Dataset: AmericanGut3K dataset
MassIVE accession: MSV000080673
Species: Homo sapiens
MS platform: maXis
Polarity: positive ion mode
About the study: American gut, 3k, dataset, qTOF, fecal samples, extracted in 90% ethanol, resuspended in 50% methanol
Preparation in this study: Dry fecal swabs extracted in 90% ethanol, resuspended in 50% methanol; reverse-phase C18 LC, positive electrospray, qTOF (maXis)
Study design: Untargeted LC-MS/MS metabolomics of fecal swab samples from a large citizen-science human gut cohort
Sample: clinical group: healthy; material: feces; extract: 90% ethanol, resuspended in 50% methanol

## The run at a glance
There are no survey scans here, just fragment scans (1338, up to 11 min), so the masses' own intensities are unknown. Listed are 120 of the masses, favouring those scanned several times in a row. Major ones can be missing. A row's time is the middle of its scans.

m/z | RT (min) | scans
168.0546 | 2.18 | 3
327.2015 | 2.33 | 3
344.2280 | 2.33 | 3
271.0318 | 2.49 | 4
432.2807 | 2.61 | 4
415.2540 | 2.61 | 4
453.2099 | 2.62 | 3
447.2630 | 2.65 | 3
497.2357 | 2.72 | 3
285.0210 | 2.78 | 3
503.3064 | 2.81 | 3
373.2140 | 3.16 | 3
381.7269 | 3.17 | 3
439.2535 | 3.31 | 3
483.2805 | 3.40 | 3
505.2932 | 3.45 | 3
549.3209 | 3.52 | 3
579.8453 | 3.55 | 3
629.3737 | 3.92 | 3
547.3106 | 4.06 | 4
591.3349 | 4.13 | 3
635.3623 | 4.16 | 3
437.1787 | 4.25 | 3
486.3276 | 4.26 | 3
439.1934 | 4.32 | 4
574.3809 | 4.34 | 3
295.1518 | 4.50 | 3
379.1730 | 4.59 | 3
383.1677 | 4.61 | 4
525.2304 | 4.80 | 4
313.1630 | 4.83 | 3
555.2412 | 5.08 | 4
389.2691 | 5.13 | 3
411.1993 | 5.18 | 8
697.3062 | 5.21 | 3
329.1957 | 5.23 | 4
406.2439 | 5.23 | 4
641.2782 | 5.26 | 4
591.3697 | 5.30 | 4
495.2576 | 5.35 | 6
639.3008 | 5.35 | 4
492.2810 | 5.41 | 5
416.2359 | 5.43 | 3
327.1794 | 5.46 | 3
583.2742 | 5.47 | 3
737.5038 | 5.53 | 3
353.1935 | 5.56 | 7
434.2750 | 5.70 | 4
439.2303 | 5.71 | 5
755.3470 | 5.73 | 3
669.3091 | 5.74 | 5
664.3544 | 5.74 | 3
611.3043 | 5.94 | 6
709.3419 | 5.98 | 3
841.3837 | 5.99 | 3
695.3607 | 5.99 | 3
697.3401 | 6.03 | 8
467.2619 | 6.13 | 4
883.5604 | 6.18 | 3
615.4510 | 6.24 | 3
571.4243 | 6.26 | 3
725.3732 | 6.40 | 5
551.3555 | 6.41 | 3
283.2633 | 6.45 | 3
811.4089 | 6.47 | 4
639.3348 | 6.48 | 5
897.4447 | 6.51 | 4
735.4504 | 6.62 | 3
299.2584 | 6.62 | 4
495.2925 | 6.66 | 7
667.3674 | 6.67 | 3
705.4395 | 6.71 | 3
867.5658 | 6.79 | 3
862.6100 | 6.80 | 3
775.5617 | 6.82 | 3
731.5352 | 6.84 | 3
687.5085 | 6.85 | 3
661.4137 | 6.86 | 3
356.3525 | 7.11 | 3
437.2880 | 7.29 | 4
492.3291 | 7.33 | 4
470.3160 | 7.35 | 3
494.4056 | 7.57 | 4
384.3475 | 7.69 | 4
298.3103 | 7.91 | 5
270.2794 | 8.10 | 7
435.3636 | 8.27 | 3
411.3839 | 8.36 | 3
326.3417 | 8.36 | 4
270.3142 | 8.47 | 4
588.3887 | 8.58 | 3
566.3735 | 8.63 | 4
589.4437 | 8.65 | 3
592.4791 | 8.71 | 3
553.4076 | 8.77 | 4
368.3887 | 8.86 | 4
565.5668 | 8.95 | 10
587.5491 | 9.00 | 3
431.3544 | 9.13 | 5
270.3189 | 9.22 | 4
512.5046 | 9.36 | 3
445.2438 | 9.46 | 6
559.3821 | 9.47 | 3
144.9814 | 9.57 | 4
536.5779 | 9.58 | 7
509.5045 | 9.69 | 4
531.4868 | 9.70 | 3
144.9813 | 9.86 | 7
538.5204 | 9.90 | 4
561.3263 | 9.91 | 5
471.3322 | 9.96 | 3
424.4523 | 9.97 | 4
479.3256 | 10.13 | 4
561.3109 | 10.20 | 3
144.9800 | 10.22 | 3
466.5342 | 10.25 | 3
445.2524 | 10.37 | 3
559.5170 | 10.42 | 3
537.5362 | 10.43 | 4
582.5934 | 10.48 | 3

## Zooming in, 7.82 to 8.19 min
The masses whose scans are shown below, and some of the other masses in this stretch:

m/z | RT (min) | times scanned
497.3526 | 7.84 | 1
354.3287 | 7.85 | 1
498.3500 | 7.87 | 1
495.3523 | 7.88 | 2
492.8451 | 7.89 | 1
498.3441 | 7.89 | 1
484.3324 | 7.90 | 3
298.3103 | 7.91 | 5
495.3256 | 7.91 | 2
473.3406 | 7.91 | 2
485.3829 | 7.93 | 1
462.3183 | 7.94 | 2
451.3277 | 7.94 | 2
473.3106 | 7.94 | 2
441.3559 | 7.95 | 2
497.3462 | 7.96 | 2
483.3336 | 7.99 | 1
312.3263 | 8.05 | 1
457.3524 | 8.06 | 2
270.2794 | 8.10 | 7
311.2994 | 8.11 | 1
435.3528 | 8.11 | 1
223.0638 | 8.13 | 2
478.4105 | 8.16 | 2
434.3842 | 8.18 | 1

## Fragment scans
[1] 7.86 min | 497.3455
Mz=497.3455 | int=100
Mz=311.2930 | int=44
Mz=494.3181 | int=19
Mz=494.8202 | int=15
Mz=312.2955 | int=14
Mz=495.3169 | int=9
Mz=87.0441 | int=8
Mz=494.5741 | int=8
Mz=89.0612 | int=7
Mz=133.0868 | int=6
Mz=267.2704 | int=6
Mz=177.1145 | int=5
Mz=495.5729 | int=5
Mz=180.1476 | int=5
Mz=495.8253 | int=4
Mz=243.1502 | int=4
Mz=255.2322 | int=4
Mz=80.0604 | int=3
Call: Tentative composition C28H49O7+. This scan alone may not settle the call.

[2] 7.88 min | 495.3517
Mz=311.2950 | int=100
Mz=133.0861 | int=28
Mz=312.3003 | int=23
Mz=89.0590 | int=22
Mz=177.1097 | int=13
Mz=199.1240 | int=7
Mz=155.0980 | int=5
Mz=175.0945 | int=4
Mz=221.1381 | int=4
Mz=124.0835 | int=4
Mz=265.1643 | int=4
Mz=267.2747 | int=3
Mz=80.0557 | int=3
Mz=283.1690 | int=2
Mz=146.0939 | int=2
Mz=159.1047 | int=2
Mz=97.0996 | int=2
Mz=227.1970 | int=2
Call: By mass alone: 133.0861 C6H13O3+, 89.0590 C4H9O2+. No formula scored well. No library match.

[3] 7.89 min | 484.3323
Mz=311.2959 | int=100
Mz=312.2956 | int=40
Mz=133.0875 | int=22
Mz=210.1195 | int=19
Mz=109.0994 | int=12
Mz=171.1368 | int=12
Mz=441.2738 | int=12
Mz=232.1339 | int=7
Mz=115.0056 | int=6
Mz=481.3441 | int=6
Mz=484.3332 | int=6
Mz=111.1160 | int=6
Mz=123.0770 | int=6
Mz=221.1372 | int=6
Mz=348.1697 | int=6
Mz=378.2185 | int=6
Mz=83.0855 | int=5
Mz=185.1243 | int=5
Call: By mass alone: 111.1160 C8H15+, 83.0855 C6H11+. No formula scored well. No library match.

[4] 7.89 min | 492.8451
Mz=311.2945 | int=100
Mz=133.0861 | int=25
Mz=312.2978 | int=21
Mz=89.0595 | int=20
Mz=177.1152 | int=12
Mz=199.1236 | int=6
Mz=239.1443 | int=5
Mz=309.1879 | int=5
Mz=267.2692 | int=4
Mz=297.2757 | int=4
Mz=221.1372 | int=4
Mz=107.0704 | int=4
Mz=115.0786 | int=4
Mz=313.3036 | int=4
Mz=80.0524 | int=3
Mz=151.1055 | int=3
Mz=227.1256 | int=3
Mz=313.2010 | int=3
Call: By mass alone: 133.0861 C6H13O3+, 89.0595 C4H9O2+. No formula scored well. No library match.

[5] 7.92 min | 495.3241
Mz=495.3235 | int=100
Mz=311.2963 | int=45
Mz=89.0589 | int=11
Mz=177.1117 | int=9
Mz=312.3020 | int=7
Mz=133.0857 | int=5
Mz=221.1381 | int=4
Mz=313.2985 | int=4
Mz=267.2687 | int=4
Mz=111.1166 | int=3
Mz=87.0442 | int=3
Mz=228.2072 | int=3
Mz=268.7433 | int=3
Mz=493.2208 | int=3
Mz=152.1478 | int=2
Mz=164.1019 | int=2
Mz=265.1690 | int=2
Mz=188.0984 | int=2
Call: By mass alone: 111.1166 C8H15+, 89.0589 C4H9O2+, 87.0442 C4H7O2+. No formula scored well. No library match.

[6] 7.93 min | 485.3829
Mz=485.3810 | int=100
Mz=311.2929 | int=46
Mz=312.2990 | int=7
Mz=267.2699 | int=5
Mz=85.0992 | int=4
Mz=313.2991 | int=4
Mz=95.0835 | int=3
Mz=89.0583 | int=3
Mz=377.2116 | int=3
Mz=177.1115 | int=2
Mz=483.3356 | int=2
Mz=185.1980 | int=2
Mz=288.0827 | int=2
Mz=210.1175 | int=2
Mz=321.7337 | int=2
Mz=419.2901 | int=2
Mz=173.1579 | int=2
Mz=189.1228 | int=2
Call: Tentative composition C28H53O6+. This scan alone may not settle the call. Estimated probability 0.78.
Candidates for C28H52O6 [M+H]+, with the chance of each: 0.20 C=C(C)C(=O)OCCOCCOCCOC(=O)CCCCCCCCCCCCCCCCC | 0.80 none of these
Peaks: 485.3810 precursor | 311.2929 C20H39O2+ loss of C8H14O4

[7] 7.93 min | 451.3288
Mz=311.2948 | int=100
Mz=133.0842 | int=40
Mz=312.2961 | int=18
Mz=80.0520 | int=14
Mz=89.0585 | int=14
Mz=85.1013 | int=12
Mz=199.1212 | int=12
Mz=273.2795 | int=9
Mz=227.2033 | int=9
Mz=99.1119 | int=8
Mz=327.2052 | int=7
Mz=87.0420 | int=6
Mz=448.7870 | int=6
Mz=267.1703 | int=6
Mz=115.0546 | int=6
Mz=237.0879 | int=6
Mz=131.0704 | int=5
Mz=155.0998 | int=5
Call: By mass alone: 131.0704 C6H11O3+, 115.0546 C9H7+, 89.0585 C4H9O2+, 85.1013 C6H13+. No formula scored well. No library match.

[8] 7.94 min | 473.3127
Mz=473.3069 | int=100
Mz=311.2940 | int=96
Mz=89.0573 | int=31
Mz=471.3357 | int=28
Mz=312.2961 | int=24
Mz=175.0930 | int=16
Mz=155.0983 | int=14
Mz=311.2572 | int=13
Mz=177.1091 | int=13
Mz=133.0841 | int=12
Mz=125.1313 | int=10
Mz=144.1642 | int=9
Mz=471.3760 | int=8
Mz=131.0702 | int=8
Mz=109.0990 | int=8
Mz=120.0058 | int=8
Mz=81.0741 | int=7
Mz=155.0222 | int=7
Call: Tentative composition C25H45O8+. This scan alone may not settle the call.

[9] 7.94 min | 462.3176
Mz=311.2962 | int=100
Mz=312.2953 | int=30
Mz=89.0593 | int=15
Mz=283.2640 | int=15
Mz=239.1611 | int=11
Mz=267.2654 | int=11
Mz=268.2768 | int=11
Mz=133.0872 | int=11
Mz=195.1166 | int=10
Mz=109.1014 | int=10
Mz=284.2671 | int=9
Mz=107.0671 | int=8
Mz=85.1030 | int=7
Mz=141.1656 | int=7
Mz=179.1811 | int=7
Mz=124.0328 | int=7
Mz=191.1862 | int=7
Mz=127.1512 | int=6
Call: By mass alone: 109.1014 C8H13+, 89.0593 C4H9O2+. No formula scored well. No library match.

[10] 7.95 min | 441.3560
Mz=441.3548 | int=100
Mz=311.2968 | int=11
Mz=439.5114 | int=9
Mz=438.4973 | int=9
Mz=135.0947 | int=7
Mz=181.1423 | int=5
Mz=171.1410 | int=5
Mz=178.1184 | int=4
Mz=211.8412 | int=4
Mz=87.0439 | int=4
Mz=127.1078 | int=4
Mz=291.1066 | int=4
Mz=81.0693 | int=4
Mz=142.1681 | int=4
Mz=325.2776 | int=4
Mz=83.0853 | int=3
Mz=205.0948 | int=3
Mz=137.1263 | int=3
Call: Tentative composition C26H49O5+. This scan alone may not settle the call.

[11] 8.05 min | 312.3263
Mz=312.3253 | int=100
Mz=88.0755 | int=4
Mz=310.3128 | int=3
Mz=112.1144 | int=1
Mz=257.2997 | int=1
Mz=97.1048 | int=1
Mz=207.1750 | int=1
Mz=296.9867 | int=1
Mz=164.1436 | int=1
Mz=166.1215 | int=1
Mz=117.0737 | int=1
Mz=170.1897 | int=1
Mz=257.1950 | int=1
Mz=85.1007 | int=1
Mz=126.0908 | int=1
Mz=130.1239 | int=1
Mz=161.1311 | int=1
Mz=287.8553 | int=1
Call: Likely formula C20H41NO ([M+H]+, ion C20H42NO+).

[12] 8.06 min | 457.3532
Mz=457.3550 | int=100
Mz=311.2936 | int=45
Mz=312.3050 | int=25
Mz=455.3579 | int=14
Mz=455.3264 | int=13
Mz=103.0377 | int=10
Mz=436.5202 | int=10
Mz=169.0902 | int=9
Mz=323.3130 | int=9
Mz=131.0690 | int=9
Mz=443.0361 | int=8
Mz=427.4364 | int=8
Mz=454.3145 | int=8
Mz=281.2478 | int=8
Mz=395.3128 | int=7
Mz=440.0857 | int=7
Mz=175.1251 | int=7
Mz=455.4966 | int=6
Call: Mass differences fit C6H10O4 to 311.2936. By mass alone: 103.0377 C4H7O3+. No formula scored well. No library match.

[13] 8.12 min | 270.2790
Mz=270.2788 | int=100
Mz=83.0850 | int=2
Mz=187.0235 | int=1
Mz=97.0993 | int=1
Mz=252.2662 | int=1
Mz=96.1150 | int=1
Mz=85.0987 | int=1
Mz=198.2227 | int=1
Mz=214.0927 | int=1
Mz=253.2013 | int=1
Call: Tentative composition C17H36NO+. This scan alone may not settle the call.

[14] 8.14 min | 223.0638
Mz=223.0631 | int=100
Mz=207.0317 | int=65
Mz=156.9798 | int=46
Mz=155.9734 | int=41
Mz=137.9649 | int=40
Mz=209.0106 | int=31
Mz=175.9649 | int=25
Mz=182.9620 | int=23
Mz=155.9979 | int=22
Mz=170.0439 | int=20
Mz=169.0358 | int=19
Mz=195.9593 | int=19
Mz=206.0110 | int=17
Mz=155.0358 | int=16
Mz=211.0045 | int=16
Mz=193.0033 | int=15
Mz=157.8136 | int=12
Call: Tentative composition C9H19S3+. This scan alone may not settle the call. Much of the strong signal is not assigned to this ion.

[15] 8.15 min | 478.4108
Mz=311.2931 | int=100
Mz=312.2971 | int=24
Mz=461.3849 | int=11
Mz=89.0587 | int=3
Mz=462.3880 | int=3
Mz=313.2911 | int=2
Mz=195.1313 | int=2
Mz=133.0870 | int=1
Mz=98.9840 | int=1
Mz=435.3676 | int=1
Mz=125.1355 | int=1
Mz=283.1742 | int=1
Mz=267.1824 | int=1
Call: The ion is C26H56NO6+. Much of the strong signal is not assigned to this ion.

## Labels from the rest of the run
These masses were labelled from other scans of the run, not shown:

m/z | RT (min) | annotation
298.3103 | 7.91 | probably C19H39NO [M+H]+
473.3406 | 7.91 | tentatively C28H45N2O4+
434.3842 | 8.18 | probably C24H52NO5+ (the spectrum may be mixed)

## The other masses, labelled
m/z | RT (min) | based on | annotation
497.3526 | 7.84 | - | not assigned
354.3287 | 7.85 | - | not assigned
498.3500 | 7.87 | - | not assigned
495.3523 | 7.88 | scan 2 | not assigned
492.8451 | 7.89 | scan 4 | not assigned
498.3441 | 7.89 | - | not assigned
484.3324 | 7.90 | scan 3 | not assigned
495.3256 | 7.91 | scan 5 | not assigned
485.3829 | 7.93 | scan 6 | tentatively C28H53O6+
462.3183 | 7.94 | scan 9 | not assigned
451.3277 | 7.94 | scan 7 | not assigned
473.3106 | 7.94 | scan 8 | tentatively C25H45O8+
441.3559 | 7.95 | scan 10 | tentatively C26H49O5+
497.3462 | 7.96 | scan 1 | tentatively C28H49O7+
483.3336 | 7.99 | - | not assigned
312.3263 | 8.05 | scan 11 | probably C20H41NO [M+H]+
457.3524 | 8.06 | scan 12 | not assigned
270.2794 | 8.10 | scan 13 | tentatively C17H36NO+
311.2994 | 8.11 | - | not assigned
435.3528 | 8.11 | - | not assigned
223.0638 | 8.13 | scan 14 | tentatively C9H19S3+ (the spectrum may be mixed)
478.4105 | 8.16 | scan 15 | probably C26H56NO6+ (the spectrum may be mixed)